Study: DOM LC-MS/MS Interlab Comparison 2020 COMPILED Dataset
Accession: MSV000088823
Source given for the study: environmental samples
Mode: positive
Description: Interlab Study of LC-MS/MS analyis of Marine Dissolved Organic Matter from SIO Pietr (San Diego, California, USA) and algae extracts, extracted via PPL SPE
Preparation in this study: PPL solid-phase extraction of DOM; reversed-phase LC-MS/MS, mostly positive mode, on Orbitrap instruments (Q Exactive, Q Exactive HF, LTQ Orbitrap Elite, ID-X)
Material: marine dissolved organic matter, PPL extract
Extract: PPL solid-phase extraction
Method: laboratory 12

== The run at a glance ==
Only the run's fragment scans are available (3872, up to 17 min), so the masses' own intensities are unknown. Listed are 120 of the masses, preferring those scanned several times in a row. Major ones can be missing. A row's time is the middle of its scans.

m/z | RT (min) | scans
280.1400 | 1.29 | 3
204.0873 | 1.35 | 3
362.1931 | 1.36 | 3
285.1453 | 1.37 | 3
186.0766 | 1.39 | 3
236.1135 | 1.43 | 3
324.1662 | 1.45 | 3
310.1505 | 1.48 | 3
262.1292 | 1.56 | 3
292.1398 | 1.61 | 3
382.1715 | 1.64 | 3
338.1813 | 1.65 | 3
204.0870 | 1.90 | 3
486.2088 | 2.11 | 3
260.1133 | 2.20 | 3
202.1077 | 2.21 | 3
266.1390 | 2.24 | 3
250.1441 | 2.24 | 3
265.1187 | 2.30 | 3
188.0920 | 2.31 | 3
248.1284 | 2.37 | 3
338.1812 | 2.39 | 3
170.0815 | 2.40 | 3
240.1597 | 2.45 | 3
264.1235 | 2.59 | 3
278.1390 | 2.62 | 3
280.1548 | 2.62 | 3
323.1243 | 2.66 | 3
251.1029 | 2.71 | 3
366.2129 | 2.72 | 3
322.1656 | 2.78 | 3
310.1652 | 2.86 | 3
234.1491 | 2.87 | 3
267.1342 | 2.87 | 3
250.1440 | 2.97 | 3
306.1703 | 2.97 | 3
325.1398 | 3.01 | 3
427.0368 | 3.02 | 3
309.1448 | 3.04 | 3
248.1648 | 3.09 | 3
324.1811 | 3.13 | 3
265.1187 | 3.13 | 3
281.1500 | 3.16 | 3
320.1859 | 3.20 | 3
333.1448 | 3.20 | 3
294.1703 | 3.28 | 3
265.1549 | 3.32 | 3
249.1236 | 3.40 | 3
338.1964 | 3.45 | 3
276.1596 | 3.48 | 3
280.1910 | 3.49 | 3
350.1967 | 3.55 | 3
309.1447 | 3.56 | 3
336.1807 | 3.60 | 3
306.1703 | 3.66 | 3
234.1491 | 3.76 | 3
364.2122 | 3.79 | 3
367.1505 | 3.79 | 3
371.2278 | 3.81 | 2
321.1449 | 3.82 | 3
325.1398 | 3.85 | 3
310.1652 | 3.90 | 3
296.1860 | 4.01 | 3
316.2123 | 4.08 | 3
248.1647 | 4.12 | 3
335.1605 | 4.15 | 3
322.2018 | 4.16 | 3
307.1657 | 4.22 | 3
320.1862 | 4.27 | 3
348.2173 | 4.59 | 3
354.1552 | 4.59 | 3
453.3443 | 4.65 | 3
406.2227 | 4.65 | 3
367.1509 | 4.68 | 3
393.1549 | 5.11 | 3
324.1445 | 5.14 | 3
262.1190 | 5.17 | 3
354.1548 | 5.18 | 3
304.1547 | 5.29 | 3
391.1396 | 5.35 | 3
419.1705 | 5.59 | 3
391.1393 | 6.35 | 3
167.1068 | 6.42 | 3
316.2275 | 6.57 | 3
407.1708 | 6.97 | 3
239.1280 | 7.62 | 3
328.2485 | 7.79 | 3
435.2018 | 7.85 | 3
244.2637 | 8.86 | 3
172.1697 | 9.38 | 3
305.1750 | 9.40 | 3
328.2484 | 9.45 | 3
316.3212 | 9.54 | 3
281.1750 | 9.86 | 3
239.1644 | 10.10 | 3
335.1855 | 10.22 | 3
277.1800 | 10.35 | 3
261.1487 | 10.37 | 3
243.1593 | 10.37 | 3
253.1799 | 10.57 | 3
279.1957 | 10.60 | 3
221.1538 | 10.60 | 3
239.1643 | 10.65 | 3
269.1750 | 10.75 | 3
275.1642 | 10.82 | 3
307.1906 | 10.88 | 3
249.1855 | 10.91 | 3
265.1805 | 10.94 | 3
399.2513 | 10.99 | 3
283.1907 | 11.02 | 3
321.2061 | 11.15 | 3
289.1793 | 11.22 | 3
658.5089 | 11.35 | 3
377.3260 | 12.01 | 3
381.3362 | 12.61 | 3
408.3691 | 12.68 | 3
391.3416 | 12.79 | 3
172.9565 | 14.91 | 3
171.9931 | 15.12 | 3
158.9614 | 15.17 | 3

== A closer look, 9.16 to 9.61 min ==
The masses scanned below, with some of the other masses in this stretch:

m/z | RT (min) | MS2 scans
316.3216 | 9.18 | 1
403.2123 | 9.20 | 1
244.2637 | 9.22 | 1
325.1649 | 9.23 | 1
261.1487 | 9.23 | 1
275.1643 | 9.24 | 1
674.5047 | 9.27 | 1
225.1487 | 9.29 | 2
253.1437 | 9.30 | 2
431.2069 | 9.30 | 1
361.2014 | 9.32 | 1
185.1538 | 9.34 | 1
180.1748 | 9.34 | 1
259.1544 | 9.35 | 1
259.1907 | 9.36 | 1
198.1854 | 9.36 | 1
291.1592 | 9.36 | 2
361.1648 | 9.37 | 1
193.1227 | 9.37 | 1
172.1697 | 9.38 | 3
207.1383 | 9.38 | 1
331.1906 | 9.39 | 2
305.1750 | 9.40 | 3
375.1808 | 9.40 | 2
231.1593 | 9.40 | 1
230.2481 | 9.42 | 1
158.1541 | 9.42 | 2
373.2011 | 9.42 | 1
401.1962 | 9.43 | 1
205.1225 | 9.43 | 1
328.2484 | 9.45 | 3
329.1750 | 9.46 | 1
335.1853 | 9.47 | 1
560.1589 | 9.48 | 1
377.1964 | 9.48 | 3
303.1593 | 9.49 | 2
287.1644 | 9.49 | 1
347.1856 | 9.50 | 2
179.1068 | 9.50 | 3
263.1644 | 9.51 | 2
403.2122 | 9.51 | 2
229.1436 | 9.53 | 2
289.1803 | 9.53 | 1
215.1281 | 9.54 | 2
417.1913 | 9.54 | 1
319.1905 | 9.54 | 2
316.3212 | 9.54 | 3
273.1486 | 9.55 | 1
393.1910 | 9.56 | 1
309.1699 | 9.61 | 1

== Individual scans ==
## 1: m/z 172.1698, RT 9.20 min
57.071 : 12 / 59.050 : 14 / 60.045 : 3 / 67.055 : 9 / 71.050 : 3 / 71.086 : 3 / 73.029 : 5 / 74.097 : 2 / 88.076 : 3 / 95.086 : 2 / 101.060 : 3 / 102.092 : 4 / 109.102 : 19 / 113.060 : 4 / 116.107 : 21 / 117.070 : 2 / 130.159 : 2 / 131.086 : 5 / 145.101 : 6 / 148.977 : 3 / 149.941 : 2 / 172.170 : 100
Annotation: C10H22NO+; most likely C10H21NO as [M+H]+. No structure assigned. (p = 0.99).
Peak formulas, by exact mass: 172.170 C10H22NO+ precursor | 130.159 C8H20N+ (loss of C2H2O) | 116.107 C6H14NO+ (loss of C4H8) | 109.102 C8H13+ | 102.092 C5H12NO+ (loss of C5H10) | 95.086 C7H11+ | 88.076 C4H10NO+ (loss of C6H12) | 74.097 C4H12N+ (loss of C6H10O) | 71.086 C5H11+ (loss of C5H11NO) | 71.050 C4H7O+ (loss of C6H15N) | 67.055 C5H7+ | 60.045 C2H6NO+ (loss of C8H16) | 59.050 C3H7O+ (loss of C7H15N) | 57.071 C4H9+ (loss of C6H13NO)

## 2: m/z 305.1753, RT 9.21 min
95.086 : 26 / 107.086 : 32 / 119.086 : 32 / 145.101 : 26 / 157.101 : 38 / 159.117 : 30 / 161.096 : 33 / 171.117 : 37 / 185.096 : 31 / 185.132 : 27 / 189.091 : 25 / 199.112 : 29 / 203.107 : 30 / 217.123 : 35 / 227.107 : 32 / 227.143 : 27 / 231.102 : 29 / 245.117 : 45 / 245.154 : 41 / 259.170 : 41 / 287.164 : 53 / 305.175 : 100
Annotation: Ion formula C18H25O4+; adduct and structure open. (p = 1.00).
Peak formulas, by exact mass: 305.175 C18H25O4+ precursor | 287.164 C18H23O3+ (loss of H2O) | 259.170 C17H23O2+ (loss of CH2O2) | 245.154 C16H21O2+ (loss of C2H4O2) | 231.102 C14H15O3+ (loss of C4H10O) | 227.143 C16H19O+ (loss of C2H6O3) | 227.107 C15H15O2+ | 217.123 C14H17O2+ (loss of C4H8O2) | 203.107 C13H15O2+ (loss of C5H10O2) | 199.112 C14H15O+ (loss of C4H10O3) | 189.091 C12H13O2+ (loss of C6H12O2) | 185.132 C14H17+ (loss of C4H8O4) | 185.096 C13H13O+ (loss of C5H12O3) | 171.117 C13H15+ (loss of C5H10O4) | 161.096 C11H13O+ (loss of C7H12O3) | 159.117 C12H15+ (loss of C6H10O4) | 157.101 C12H13+ (loss of C6H12O4) | 145.101 C11H13+ (loss of C7H12O4) | 119.086 C9H11+ (loss of C9H14O4) | 107.086 C8H11+ (loss of C10H14O4) | 95.086 C7H11+

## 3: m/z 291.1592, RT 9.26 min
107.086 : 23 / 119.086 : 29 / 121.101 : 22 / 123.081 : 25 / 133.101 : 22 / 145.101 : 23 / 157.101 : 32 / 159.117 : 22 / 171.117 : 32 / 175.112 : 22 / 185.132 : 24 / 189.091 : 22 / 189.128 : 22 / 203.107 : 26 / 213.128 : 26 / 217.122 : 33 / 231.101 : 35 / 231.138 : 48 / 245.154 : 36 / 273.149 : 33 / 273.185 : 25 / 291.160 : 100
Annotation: Ion formula C17H23O4+; adduct and structure open. (p = 1.00).
Peak formulas, by exact mass: 291.160 C17H23O4+ precursor | 273.149 C17H21O3+ (loss of H2O) | 245.154 C16H21O2+ (loss of CH2O2) | 231.138 C15H19O2+ (loss of C2H4O2) | 217.122 C14H17O2+ (loss of C3H6O2) | 213.128 C15H17O+ (loss of C2H6O3) | 203.107 C13H15O2+ (loss of C4H8O2) | 189.128 C13H17O+ (loss of C4H6O3) | 189.091 C12H13O2+ (loss of C5H10O2) | 185.132 C14H17+ (loss of C3H6O4) | 175.112 C12H15O+ (loss of C5H8O3) | 171.117 C13H15+ (loss of C4H8O4) | 159.117 C12H15+ (loss of C5H8O4) | 157.101 C12H13+ (loss of C5H10O4) | 145.101 C11H13+ (loss of C6H10O4) | 119.086 C9H11+ (loss of C8H12O4) | 107.086 C8H11+ (loss of C9H12O4)

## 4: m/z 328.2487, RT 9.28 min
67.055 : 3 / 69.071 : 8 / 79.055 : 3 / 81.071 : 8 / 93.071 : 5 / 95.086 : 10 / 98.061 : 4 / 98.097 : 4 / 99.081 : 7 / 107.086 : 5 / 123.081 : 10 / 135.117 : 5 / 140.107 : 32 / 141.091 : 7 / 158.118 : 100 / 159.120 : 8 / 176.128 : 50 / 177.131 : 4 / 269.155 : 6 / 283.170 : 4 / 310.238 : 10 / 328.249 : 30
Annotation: C18H33NO4, [M+H]+: CC(C)CC1NC(=O)CCCCCCCC(C)OC(=O)CC1O or an isomer (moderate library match).
Peak formulas, by exact mass: 328.249 C18H34NO4+ precursor | 310.238 C18H32NO3+ (loss of H2O) | 176.128 C8H18NO3+ (loss of C10H16O) | 158.118 C8H16NO2+ (loss of C10H18O2) | 140.107 C8H14NO+ (loss of C10H20O3) | 135.117 C10H15+ (loss of C8H19NO4) | 107.086 C8H11+

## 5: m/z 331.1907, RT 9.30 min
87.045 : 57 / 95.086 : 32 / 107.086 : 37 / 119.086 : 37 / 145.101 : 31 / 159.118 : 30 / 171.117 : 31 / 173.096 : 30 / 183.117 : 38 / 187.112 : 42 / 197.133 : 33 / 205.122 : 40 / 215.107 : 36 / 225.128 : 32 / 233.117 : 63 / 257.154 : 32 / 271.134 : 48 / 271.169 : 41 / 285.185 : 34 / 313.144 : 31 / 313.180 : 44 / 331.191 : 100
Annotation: Ion formula C20H27O4+; adduct and structure open. (p = 1.00).
Peak formulas, by exact mass: 331.191 C20H27O4+ precursor | 313.180 C20H25O3+ (loss of H2O) | 285.185 C19H25O2+ (loss of CH2O2) | 271.169 C18H23O2+ (loss of C2H4O2) | 271.134 C17H19O3+ (loss of C3H8O) | 257.154 C17H21O2+ (loss of C3H6O2) | 233.117 C14H17O3+ (loss of C6H10O) | 225.128 C16H17O+ (loss of C4H10O3) | 215.107 C14H15O2+ (loss of C6H12O2) | 205.122 C13H17O2+ (loss of C7H10O2) | 197.133 C15H17+ (loss of C5H10O4) | 187.112 C13H15O+ (loss of C7H12O3) | 183.117 C14H15+ (loss of C6H12O4) | 173.096 C12H13O+ (loss of C8H14O3) | 171.117 C13H15+ (loss of C7H12O4) | 159.118 C12H15+ (loss of C8H12O4) | 145.101 C11H13+ (loss of C9H14O4) | 119.086 C9H11+ | 107.086 C8H11+ | 95.086 C7H11+ | 87.045 C4H7O2+

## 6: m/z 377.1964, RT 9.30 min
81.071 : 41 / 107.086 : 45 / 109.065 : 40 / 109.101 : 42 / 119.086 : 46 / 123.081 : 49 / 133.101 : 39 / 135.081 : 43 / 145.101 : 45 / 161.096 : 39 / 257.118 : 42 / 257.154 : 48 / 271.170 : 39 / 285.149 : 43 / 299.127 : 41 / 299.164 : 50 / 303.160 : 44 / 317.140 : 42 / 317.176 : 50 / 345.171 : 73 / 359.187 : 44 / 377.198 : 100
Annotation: Ion formula C21H29O6+; adduct and structure open. (p = 1.00).
Peak formulas, by exact mass: 377.198 C21H29O6+ precursor | 359.187 C21H27O5+ (loss of H2O) | 345.171 C20H25O5+ (loss of CH4O) | 317.176 C19H25O4+ (loss of C2H4O2) | 317.140 C18H21O5+ (loss of C3H8O) | 303.160 C18H23O4+ (loss of C3H6O2) | 299.164 C19H23O3+ (loss of C2H6O3) | 299.127 C18H19O4+ | 285.149 C18H21O3+ (loss of C3H8O3) | 271.170 C18H23O2+ (loss of C3H6O4) | 257.154 C17H21O2+ (loss of C4H8O4) | 257.118 C16H17O3+ (loss of C5H12O3) | 161.096 C11H13O+ | 145.101 C11H13+ | 135.081 C9H11O+ | 119.086 C9H11+ | 109.101 C8H13+ | 109.065 C7H9O+ | 107.086 C8H11+ | 81.071 C6H9+

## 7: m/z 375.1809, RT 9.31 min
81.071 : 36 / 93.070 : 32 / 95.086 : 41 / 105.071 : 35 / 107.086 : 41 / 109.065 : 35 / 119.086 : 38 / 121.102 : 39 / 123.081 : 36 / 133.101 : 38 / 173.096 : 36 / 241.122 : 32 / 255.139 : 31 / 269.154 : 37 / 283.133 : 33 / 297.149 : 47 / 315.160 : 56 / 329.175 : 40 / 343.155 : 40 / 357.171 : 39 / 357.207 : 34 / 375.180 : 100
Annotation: Ion formula C21H27O6+; adduct and structure open. (p = 1.00).
Peak formulas, by exact mass: 375.180 C21H27O6+ precursor | 357.171 C21H25O5+ (loss of H2O) | 343.155 C20H23O5+ (loss of CH4O) | 329.175 C20H25O4+ (loss of CH2O2) | 315.160 C19H23O4+ (loss of C2H4O2) | 297.149 C19H21O3+ (loss of C2H6O3) | 283.133 C18H19O3+ (loss of C3H8O3) | 269.154 C18H21O2+ (loss of C3H6O4) | 255.139 C17H19O2+ (loss of C4H8O4) | 241.122 C16H17O2+ (loss of C5H10O4) | 173.096 C12H13O+ | 119.086 C9H11+ | 109.065 C7H9O+ | 107.086 C8H11+ | 105.071 C8H9+ | 95.086 C7H11+ | 93.070 C7H9+ | 81.071 C6H9+

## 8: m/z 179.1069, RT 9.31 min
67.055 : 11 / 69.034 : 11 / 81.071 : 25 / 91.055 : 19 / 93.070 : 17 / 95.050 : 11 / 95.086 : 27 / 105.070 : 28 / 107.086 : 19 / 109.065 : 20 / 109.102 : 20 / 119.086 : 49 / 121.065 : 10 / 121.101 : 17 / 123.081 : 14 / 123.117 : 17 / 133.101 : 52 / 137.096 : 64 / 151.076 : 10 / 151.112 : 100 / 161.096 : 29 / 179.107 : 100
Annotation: Ion formula C11H15O2+; adduct and structure open. (p = 1.00).
Peak formulas, by exact mass: 179.107 C11H15O2+ precursor | 161.096 C11H13O+ (loss of H2O) | 151.112 C10H15O+ (loss of CO) | 151.076 C9H11O2+ (loss of C2H4) | 137.096 C9H13O+ (loss of C2H2O) | 123.117 C9H15+ (loss of C2O2) | 121.065 C8H9O+ (loss of C3H6O) | 119.086 C9H11+ (loss of C2H4O2) | 109.102 C8H13+ (loss of C3H2O2) | 109.065 C7H9O+ (loss of C4H6O) | 107.086 C8H11+ (loss of C3H4O2) | 105.070 C8H9+ (loss of C3H6O2) | 95.086 C7H11+ (loss of C4H4O2) | 95.050 C6H7O+ (loss of C5H8O) | 93.070 C7H9+ (loss of C4H6O2) | 91.055 C7H7+ (loss of C4H8O2) | 81.071 C6H9+ (loss of C5H6O2) | 69.034 C4H5O+ (loss of C7H10O) | 67.055 C5H7+ (loss of C6H8O2)

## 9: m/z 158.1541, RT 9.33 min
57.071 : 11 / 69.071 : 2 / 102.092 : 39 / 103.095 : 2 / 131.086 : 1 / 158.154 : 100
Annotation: C9H20NO+; most likely C9H19NO as [M+H]+. No structure assigned. (p = 0.98).
Peak formulas, by exact mass: 158.154 C9H20NO+ precursor | 102.092 C5H12NO+ (loss of C4H8) | 69.071 C5H9+ (loss of C4H11NO) | 57.071 C4H9+ (loss of C5H11NO)

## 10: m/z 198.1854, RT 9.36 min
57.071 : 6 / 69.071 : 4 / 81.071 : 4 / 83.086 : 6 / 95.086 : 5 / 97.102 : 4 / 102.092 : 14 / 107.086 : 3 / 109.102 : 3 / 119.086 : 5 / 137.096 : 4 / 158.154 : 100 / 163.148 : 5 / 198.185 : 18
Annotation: Ion formula C12H24NO+; adduct and structure open. (p = 1.00).
Peak formulas, by exact mass: 198.185 C12H24NO+ precursor | 163.148 C12H19+ (loss of H2O + NH3) | 158.154 C9H20NO+ (loss of C3H4) | 95.086 C7H11+ (loss of C5H13NO) | 83.086 C6H11+ (loss of C6H13NO) | 69.071 C5H9+ (loss of C7H15NO) | 57.071 C4H9+ (loss of C8H15NO)

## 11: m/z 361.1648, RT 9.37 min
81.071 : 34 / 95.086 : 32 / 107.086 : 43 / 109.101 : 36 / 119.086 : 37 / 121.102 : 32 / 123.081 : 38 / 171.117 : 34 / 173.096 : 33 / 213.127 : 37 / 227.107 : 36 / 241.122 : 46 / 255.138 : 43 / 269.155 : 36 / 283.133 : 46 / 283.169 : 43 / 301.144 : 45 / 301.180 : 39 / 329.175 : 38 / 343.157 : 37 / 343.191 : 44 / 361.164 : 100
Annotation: Ion formula C20H25O6+; adduct and structure open. (p = 1.00).
Peak formulas, by exact mass: 361.164 C20H25O6+ precursor | 301.144 C18H21O4+ (loss of C2H4O2) | 283.169 C19H23O2+ (loss of CH2O4) | 283.133 C18H19O3+ (loss of C2H6O3) | 269.155 C18H21O2+ (loss of C2H4O4) | 255.138 C17H19O2+ (loss of C3H6O4) | 241.122 C16H17O2+ (loss of C4H8O4) | 227.107 C15H15O2+ (loss of C5H10O4) | 213.127 C15H17O+ (loss of C5H8O5) | 173.096 C12H13O+ (loss of C8H12O5) | 171.117 C13H15+ (loss of C7H10O6) | 119.086 C9H11+ | 109.101 C8H13+ | 107.086 C8H11+ | 95.086 C7H11+ | 81.071 C6H9+

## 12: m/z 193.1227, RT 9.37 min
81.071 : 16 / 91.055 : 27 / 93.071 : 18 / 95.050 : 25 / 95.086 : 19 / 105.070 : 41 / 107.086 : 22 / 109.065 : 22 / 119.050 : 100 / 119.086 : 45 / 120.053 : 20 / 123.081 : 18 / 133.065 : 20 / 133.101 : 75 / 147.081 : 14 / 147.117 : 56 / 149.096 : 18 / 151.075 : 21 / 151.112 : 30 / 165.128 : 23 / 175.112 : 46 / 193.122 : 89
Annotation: Ion formula C12H17O2+; adduct and structure open. (p = 1.00).
Peak formulas, by exact mass: 193.122 C12H17O2+ precursor | 175.112 C12H15O+ (loss of H2O) | 165.128 C11H17O+ (loss of CO) | 151.112 C10H15O+ (loss of C2H2O) | 151.075 C9H11O2+ (loss of C3H6) | 149.096 C10H13O+ (loss of C2H4O) | 147.117 C11H15+ (loss of CH2O2) | 147.081 C10H11O+ (loss of C2H6O) | 133.065 C9H9O+ (loss of C3H8O) | 119.086 C9H11+ (loss of C3H6O2) | 119.050 C8H7O+ (loss of C4H10O) | 109.065 C7H9O+ (loss of C5H8O) | 107.086 C8H11+ (loss of C4H6O2) | 105.070 C8H9+ (loss of C4H8O2) | 95.086 C7H11+ (loss of C5H6O2) | 95.050 C6H7O+ (loss of C6H10O) | 93.071 C7H9+ (loss of C5H8O2) | 91.055 C7H7+ (loss of C5H10O2) | 81.071 C6H9+ (loss of C6H8O2)

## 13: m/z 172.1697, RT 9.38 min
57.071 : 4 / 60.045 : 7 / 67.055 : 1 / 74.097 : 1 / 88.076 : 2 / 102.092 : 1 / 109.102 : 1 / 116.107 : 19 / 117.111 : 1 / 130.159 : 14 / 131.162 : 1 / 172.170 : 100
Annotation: Ion formula C10H22NO+; adduct and structure open. (p = 1.00).
Peak formulas, by exact mass: 172.170 C10H22NO+ precursor | 130.159 C8H20N+ (loss of C2H2O) | 116.107 C6H14NO+ (loss of C4H8) | 109.102 C8H13+ | 102.092 C5H12NO+ (loss of C5H10) | 88.076 C4H10NO+ (loss of C6H12) | 74.097 C4H12N+ (loss of C6H10O) | 60.045 C2H6NO+ (loss of C8H16) | 57.071 C4H9+ (loss of C6H13NO)

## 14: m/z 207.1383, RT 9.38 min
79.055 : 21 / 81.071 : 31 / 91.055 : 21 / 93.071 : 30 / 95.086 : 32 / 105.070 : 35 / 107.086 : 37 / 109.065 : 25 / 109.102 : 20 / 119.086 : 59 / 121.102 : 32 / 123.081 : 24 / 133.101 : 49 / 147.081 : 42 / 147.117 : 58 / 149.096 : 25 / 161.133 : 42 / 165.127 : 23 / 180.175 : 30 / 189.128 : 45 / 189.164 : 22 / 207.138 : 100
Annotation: Ion formula C13H19O2+; adduct and structure open. (p = 0.99).
Peak formulas, by exact mass: 207.138 C13H19O2+ precursor | 189.128 C13H17O+ (loss of H2O) | 165.127 C11H17O+ (loss of C2H2O) | 161.133 C12H17+ (loss of CH2O2) | 149.096 C10H13O+ (loss of C3H6O) | 147.117 C11H15+ (loss of C2H4O2) | 147.081 C10H11O+ (loss of C3H8O) | 119.086 C9H11+ (loss of C4H8O2) | 109.102 C8H13+ (loss of C5H6O2) | 109.065 C7H9O+ (loss of C6H10O) | 107.086 C8H11+ (loss of C5H8O2) | 105.070 C8H9+ (loss of C5H10O2) | 95.086 C7H11+ (loss of C6H8O2) | 93.071 C7H9+ (loss of C6H10O2) | 91.055 C7H7+ (loss of C6H12O2) | 81.071 C6H9+ (loss of C7H10O2) | 79.055 C6H7+ (loss of C7H12O2)

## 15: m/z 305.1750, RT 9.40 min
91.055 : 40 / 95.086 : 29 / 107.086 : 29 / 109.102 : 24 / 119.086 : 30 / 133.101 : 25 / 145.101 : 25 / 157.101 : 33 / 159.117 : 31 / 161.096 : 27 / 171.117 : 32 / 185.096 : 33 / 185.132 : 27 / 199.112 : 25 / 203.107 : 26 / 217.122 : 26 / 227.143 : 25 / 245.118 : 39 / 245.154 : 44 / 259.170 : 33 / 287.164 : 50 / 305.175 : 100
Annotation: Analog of parthenolide (C=C1C(=O)OC2C1CCC(C)=CCCC1(C)OC21); mass difference +56.0262, +C3H4O. That gives C18H24O4 ([M+H]+). The scaffold is a hypothesis.
Peak formulas, by exact mass: 305.175 C18H25O4+ precursor | 287.164 C18H23O3+ (loss of H2O) | 259.170 C17H23O2+ (loss of CH2O2) | 245.154 C16H21O2+ (loss of C2H4O2) | 245.118 C15H17O3+ (loss of C3H8O) | 227.143 C16H19O+ (loss of C2H6O3) | 217.122 C14H17O2+ (loss of C4H8O2) | 203.107 C13H15O2+ (loss of C5H10O2) | 199.112 C14H15O+ (loss of C4H10O3) | 185.132 C14H17+ (loss of C4H8O4) | 185.096 C13H13O+ (loss of C5H12O3) | 171.117 C13H15+ (loss of C5H10O4) | 161.096 C11H13O+ (loss of C7H12O3) | 159.117 C12H15+ (loss of C6H10O4) | 157.101 C12H13+ (loss of C6H12O4) | 145.101 C11H13+ (loss of C7H12O4) | 119.086 C9H11+ (loss of C9H14O4) | 109.102 C8H13+ (loss of C10H12O4) | 107.086 C8H11+ (loss of C10H14O4) | 95.086 C7H11+ | 91.055 C7H7+

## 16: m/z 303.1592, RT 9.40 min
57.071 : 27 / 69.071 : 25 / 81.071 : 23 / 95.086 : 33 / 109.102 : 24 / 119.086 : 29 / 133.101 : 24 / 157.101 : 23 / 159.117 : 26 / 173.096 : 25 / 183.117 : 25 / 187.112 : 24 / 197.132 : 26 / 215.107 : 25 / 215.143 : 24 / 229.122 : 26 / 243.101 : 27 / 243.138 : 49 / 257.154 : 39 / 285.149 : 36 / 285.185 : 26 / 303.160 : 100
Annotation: Ion formula C18H23O4+; adduct and structure open. (p = 1.00).
Peak formulas, by exact mass: 303.160 C18H23O4+ precursor | 285.149 C18H21O3+ (loss of H2O) | 257.154 C17H21O2+ (loss of CH2O2) | 243.138 C16H19O2+ (loss of C2H4O2) | 229.122 C15H17O2+ (loss of C3H6O2) | 215.143 C15H19O+ (loss of C3H4O3) | 215.107 C14H15O2+ (loss of C4H8O2) | 197.132 C15H17+ (loss of C3H6O4) | 187.112 C13H15O+ (loss of C5H8O3) | 183.117 C14H15+ (loss of C4H8O4) | 173.096 C12H13O+ (loss of C6H10O3) | 159.117 C12H15+ (loss of C6H8O4) | 157.101 C12H13+ (loss of C6H10O4) | 119.086 C9H11+ (loss of C9H12O4) | 109.102 C8H13+ (loss of C10H10O4) | 95.086 C7H11+ | 81.071 C6H9+ | 69.071 C5H9+ | 57.071 C4H9+

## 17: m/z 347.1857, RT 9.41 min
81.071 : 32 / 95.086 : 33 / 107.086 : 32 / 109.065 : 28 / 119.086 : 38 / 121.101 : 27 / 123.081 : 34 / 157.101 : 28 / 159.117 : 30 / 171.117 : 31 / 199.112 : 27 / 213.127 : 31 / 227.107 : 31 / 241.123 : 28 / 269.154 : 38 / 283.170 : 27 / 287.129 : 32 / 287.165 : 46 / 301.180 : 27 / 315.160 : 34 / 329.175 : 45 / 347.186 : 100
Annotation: Ion formula C20H27O5+; adduct and structure open. (p = 1.00).
Peak formulas, by exact mass: 347.186 C20H27O5+ precursor | 329.175 C20H25O4+ (loss of H2O) | 315.160 C19H23O4+ (loss of CH4O) | 301.180 C19H25O3+ (loss of CH2O2) | 287.165 C18H23O3+ (loss of C2H4O2) | 287.129 C17H19O4+ (loss of C3H8O) | 283.170 C19H23O2+ (loss of CH2O2 + H2O) | 269.154 C18H21O2+ (loss of C2H6O3) | 241.123 C16H17O2+ (loss of C4H10O3) | 227.107 C15H15O2+ (loss of C5H12O3) | 213.127 C15H17O+ (loss of C5H10O4) | 199.112 C14H15O+ (loss of C6H12O4) | 171.117 C13H15+ (loss of C7H12O5) | 159.117 C12H15+ (loss of C8H12O5) | 157.101 C12H13+ (loss of C8H14O5) | 119.086 C9H11+ | 109.065 C7H9O+ | 107.086 C8H11+ | 95.086 C7H11+ | 81.071 C6H9+

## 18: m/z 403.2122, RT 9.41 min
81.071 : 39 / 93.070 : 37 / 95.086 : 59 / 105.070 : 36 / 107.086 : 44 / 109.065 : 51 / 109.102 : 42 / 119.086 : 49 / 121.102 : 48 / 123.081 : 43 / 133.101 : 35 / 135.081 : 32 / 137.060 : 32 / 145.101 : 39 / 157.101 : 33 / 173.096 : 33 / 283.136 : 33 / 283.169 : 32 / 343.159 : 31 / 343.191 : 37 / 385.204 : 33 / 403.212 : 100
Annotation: Ion formula C23H31O6+; adduct and structure open. (p = 1.00).
Peak formulas, by exact mass: 403.212 C23H31O6+ precursor | 385.204 C23H29O5+ (loss of H2O) | 343.191 C21H27O4+ (loss of C2H4O2) | 283.169 C19H23O2+ (loss of C4H8O4) | 173.096 C12H13O+ | 157.101 C12H13+ | 145.101 C11H13+ | 137.060 C8H9O2+ | 135.081 C9H11O+ | 119.086 C9H11+ | 109.102 C8H13+ | 109.065 C7H9O+ | 107.086 C8H11+ | 105.070 C8H9+ | 95.086 C7H11+ | 93.070 C7H9+ | 81.071 C6H9+

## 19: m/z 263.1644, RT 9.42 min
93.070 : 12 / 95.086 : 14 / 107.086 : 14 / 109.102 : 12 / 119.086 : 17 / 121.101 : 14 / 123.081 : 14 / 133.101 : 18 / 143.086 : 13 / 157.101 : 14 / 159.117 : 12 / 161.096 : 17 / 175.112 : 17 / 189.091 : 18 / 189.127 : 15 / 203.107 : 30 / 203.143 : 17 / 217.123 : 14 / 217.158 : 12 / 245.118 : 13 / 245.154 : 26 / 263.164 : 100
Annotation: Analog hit: Damsin | C=C1C(=O)OC2C1CCC(C)C1CCC(=O)C12C | [M+H]+ | delta +14.0157 | +CH2. Likely C16H22O3, observed as [M+H]+. Treat the relationship as a lead only.
Peak formulas, by exact mass: 263.164 C16H23O3+ precursor | 245.154 C16H21O2+ (loss of H2O) | 203.143 C14H19O+ (loss of C2H4O2) | 203.107 C13H15O2+ (loss of C3H8O) | 189.127 C13H17O+ (loss of C3H6O2) | 189.091 C12H13O2+ (loss of C4H10O) | 175.112 C12H15O+ (loss of C4H8O2) | 161.096 C11H13O+ (loss of C5H10O2) | 159.117 C12H15+ (loss of C4H8O3) | 157.101 C12H13+ (loss of C4H10O3) | 143.086 C11H11+ (loss of C5H12O3) | 119.086 C9H11+ (loss of C7H12O3) | 109.102 C8H13+ (loss of C8H10O3) | 107.086 C8H11+ (loss of C8H12O3) | 95.086 C7H11+ (loss of C9H12O3) | 93.070 C7H9+ (loss of C9H14O3)

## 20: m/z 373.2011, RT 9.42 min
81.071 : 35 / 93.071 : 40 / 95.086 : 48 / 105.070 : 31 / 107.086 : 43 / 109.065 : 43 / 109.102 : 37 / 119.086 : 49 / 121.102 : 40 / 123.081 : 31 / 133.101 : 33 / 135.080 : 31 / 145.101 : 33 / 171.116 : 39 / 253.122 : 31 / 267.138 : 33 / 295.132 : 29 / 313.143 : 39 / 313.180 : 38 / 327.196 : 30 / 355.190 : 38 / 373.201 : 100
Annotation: Ion formula C22H29O5+; adduct and structure open. (p = 1.00).
Peak formulas, by exact mass: 373.201 C22H29O5+ precursor | 355.190 C22H27O4+ (loss of H2O) | 327.196 C21H27O3+ (loss of CH2O2) | 313.180 C20H25O3+ (loss of C2H4O2) | 313.143 C19H21O4+ (loss of C3H8O) | 295.132 C19H19O3+ | 267.138 C18H19O2+ (loss of C4H10O3) | 253.122 C17H17O2+ (loss of C5H12O3) | 145.101 C11H13+ | 135.080 C9H11O+ | 119.086 C9H11+ | 109.102 C8H13+ | 109.065 C7H9O+ | 107.086 C8H11+ | 105.070 C8H9+ | 95.086 C7H11+ | 93.071 C7H9+ | 81.071 C6H9+

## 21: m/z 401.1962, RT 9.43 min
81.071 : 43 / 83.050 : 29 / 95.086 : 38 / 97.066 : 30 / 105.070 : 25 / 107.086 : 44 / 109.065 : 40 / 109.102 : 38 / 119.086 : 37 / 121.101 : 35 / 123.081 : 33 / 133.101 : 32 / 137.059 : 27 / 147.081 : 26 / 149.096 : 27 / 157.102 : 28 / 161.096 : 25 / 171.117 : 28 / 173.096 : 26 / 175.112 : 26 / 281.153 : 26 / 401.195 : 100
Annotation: Ion formula C23H29O6+; adduct and structure open. (p = 0.99).
Peak formulas, by exact mass: 401.195 C23H29O6+ precursor | 175.112 C12H15O+ | 173.096 C12H13O+ | 171.117 C13H15+ | 161.096 C11H13O+ | 157.102 C12H13+ | 149.096 C10H13O+ | 147.081 C10H11O+ | 137.059 C8H9O2+ | 119.086 C9H11+ | 109.102 C8H13+ | 109.065 C7H9O+ | 107.086 C8H11+ | 105.070 C8H9+ | 97.066 C6H9O+ | 95.086 C7H11+ | 83.050 C5H7O+ | 81.071 C6H9+

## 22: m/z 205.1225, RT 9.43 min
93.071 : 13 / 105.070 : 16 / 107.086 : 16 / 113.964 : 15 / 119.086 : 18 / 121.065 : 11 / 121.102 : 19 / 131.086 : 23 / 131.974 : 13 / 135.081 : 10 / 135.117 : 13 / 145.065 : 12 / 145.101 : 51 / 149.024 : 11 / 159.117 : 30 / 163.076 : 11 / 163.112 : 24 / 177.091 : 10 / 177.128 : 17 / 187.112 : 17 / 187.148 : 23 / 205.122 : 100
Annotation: Ion formula C13H17O2+; adduct and structure open. (p = 1.00).
Peak formulas, by exact mass: 205.122 C13H17O2+ precursor | 187.112 C13H15O+ (loss of H2O) | 177.128 C12H17O+ (loss of CO) | 177.091 C11H13O2+ (loss of C2H4) | 163.112 C11H15O+ (loss of C2H2O) | 163.076 C10H11O2+ (loss of C3H6) | 159.117 C12H15+ (loss of CH2O2) | 145.101 C11H13+ (loss of C2H4O2) | 145.065 C10H9O+ (loss of C3H8O) | 135.117 C10H15+ (loss of C3H2O2) | 135.081 C9H11O+ (loss of C4H6O) | 131.086 C10H11+ (loss of C3H6O2) | 121.065 C8H9O+ (loss of C5H8O) | 119.086 C9H11+ (loss of C4H6O2) | 107.086 C8H11+ (loss of C5H6O2) | 105.070 C8H9+ (loss of C5H8O2) | 93.071 C7H9+ (loss of C6H8O2)

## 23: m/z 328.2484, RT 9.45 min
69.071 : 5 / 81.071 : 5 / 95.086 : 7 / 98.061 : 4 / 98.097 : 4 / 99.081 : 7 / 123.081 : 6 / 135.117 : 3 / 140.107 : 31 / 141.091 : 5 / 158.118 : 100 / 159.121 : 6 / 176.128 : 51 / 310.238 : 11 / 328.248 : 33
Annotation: C18H33NO4, [M+H]+, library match (level 2). SMILES CC(C)CC1NC(=O)CCCCCCCC(C)OC(=O)CC1O.
Peak formulas, by exact mass: 328.248 C18H34NO4+ precursor | 310.238 C18H32NO3+ (loss of H2O) | 176.128 C8H18NO3+ (loss of C10H16O) | 158.118 C8H16NO2+ (loss of C10H18O2) | 140.107 C8H14NO+ (loss of C10H20O3) | 135.117 C10H15+ (loss of C8H19NO4)

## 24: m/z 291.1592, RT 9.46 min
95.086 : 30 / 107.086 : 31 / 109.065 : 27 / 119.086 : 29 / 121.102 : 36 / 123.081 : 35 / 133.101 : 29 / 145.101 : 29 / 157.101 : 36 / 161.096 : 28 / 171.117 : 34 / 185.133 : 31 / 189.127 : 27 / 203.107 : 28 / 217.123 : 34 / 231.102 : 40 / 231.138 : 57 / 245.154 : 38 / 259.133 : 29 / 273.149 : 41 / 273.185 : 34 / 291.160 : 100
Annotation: Ion formula C17H23O4+; adduct and structure open. (p = 1.00).
Peak formulas, by exact mass: 291.160 C17H23O4+ precursor | 273.149 C17H21O3+ (loss of H2O) | 259.133 C16H19O3+ (loss of CH4O) | 245.154 C16H21O2+ (loss of CH2O2) | 231.138 C15H19O2+ (loss of C2H4O2) | 231.102 C14H15O3+ (loss of C3H8O) | 217.123 C14H17O2+ (loss of C3H6O2) | 203.107 C13H15O2+ (loss of C4H8O2) | 189.127 C13H17O+ (loss of C4H6O3) | 185.133 C14H17+ (loss of C3H6O4) | 171.117 C13H15+ (loss of C4H8O4) | 161.096 C11H13O+ (loss of C6H10O3) | 157.101 C12H13+ (loss of C5H10O4) | 145.101 C11H13+ (loss of C6H10O4) | 119.086 C9H11+ (loss of C8H12O4) | 109.065 C7H9O+ (loss of C10H14O3) | 107.086 C8H11+ (loss of C9H12O4) | 95.086 C7H11+ (loss of C10H12O4)

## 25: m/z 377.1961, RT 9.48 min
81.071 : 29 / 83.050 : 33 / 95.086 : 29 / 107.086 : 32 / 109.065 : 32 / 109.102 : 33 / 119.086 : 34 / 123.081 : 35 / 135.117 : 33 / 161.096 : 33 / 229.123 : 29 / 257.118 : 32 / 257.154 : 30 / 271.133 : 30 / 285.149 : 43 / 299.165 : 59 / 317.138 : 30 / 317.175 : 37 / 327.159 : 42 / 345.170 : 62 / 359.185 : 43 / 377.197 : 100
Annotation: Ion formula C21H29O6+; adduct and structure open. (p = 1.00).
Peak formulas, by exact mass: 377.197 C21H29O6+ precursor | 345.170 C20H25O5+ (loss of CH4O) | 327.159 C20H23O4+ | 317.175 C19H25O4+ (loss of C2H4O2) | 317.138 C18H21O5+ (loss of C3H8O) | 299.165 C19H23O3+ (loss of C2H6O3) | 285.149 C18H21O3+ (loss of C3H8O3) | 271.133 C17H19O3+ (loss of C4H10O3) | 257.154 C17H21O2+ (loss of C4H8O4) | 257.118 C16H17O3+ (loss of C5H12O3) | 229.123 C15H17O2+ (loss of C6H12O4) | 161.096 C11H13O+ | 135.117 C10H15+ | 119.086 C9H11+ | 109.102 C8H13+ | 109.065 C7H9O+ | 107.086 C8H11+ | 95.086 C7H11+ | 83.050 C5H7O+ | 81.071 C6H9+

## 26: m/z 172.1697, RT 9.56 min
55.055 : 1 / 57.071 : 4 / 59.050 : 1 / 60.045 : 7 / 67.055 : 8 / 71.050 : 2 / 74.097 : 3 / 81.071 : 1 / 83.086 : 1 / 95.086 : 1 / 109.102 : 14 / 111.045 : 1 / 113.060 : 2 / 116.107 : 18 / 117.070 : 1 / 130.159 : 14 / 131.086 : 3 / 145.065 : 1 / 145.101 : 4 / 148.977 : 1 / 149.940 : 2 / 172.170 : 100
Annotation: C10H22NO+; most likely C10H21NO as [M+H]+. No structure assigned. (p = 1.00).
Peak formulas, by exact mass: 172.170 C10H22NO+ precursor | 130.159 C8H20N+ (loss of C2H2O) | 116.107 C6H14NO+ (loss of C4H8) | 109.102 C8H13+ | 95.086 C7H11+ | 83.086 C6H11+ (loss of C4H11NO) | 81.071 C6H9+ | 74.097 C4H12N+ (loss of C6H10O) | 71.050 C4H7O+ (loss of C6H15N) | 67.055 C5H7+ | 60.045 C2H6NO+ (loss of C8H16) | 59.050 C3H7O+ (loss of C7H15N) | 57.071 C4H9+ (loss of C6H13NO) | 55.055 C4H7+ (loss of C6H15NO)
Structure candidates for C10H21NO [M+H]+, most likely first: N,N-Dibutylacetamide, CCCCN(CCCC)C(C)=O: 10% | not listed: 90%

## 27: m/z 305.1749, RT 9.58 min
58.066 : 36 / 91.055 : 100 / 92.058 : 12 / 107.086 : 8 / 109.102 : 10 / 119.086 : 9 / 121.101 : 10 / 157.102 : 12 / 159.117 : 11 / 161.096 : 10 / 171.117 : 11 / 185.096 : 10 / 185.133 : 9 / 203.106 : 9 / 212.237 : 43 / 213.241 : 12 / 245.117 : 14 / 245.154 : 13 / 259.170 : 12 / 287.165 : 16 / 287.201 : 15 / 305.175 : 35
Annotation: Ion formula C18H25O4+; adduct and structure open. (p = 0.99).
Peak formulas, by exact mass: 305.175 C18H25O4+ precursor | 287.165 C18H23O3+ (loss of H2O) | 259.170 C17H23O2+ (loss of CH2O2) | 245.154 C16H21O2+ (loss of C2H4O2) | 203.106 C13H15O2+ (loss of C5H10O2) | 185.133 C14H17+ (loss of C4H8O4) | 185.096 C13H13O+ (loss of C5H12O3) | 171.117 C13H15+ (loss of C5H10O4) | 161.096 C11H13O+ (loss of C7H12O3) | 159.117 C12H15+ (loss of C6H10O4) | 157.102 C12H13+ (loss of C6H12O4) | 119.086 C9H11+ (loss of C9H14O4) | 109.102 C8H13+ (loss of C10H12O4) | 107.086 C8H11+ (loss of C10H14O4) | 91.055 C7H7+

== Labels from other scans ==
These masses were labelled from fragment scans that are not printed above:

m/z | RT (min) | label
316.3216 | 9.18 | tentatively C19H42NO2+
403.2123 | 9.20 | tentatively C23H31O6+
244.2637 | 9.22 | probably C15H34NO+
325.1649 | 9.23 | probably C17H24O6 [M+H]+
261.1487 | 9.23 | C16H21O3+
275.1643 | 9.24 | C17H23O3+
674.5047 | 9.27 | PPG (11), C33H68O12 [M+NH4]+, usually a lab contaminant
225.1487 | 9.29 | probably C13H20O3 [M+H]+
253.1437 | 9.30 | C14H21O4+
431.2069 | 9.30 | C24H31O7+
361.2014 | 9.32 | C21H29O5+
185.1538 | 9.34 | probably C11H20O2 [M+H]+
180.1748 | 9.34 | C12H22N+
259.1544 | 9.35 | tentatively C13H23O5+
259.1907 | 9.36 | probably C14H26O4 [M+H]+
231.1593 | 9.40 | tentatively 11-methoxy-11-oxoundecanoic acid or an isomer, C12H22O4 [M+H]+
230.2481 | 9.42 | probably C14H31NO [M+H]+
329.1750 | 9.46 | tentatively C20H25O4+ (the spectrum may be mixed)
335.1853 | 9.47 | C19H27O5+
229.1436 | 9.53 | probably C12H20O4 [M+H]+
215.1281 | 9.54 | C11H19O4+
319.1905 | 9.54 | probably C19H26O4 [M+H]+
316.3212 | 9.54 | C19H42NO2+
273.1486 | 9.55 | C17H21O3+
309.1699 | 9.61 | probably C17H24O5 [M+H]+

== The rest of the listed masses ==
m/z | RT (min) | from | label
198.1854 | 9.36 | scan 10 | C12H24NO+
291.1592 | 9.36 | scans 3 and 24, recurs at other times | C17H23O4+ (perhaps background, or a peak's tail)
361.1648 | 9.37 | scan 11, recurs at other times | C20H25O6+ (perhaps background, or a peak's tail)
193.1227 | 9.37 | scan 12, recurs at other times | C12H17O2+ (perhaps background, or a peak's tail)
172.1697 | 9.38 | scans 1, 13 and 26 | probably C10H21NO [M+H]+
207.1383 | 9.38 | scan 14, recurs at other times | C13H19O2+ (perhaps background, or a peak's tail)
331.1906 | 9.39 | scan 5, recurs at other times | C20H27O4+ (perhaps background, or a peak's tail)
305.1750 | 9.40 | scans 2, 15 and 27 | probably C18H24O4 [M+H]+
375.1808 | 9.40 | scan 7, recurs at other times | C21H27O6+ (perhaps background, or a peak's tail)
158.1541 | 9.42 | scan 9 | probably C9H19NO [M+H]+
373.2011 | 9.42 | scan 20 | C22H29O5+
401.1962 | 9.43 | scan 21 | C23H29O6+
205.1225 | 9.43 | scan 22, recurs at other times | C13H17O2+ (perhaps background, or a peak's tail)
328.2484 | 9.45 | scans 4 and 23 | putatively CC(C)CC1NC(=O)CCCCCCCC(C)OC(=O)CC1O, C18H33NO4 [M+H]+
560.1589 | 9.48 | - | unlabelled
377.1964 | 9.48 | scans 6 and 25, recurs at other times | C21H29O6+ (perhaps background, or a peak's tail)
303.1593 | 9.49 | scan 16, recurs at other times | C18H23O4+ (perhaps background, or a peak's tail)
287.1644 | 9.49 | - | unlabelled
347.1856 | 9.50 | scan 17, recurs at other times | C20H27O5+ (perhaps background, or a peak's tail)
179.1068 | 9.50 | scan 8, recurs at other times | C11H15O2+ (perhaps background, or a peak's tail)
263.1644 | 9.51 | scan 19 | probably C16H22O3 [M+H]+
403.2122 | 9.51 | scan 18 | C23H31O6+
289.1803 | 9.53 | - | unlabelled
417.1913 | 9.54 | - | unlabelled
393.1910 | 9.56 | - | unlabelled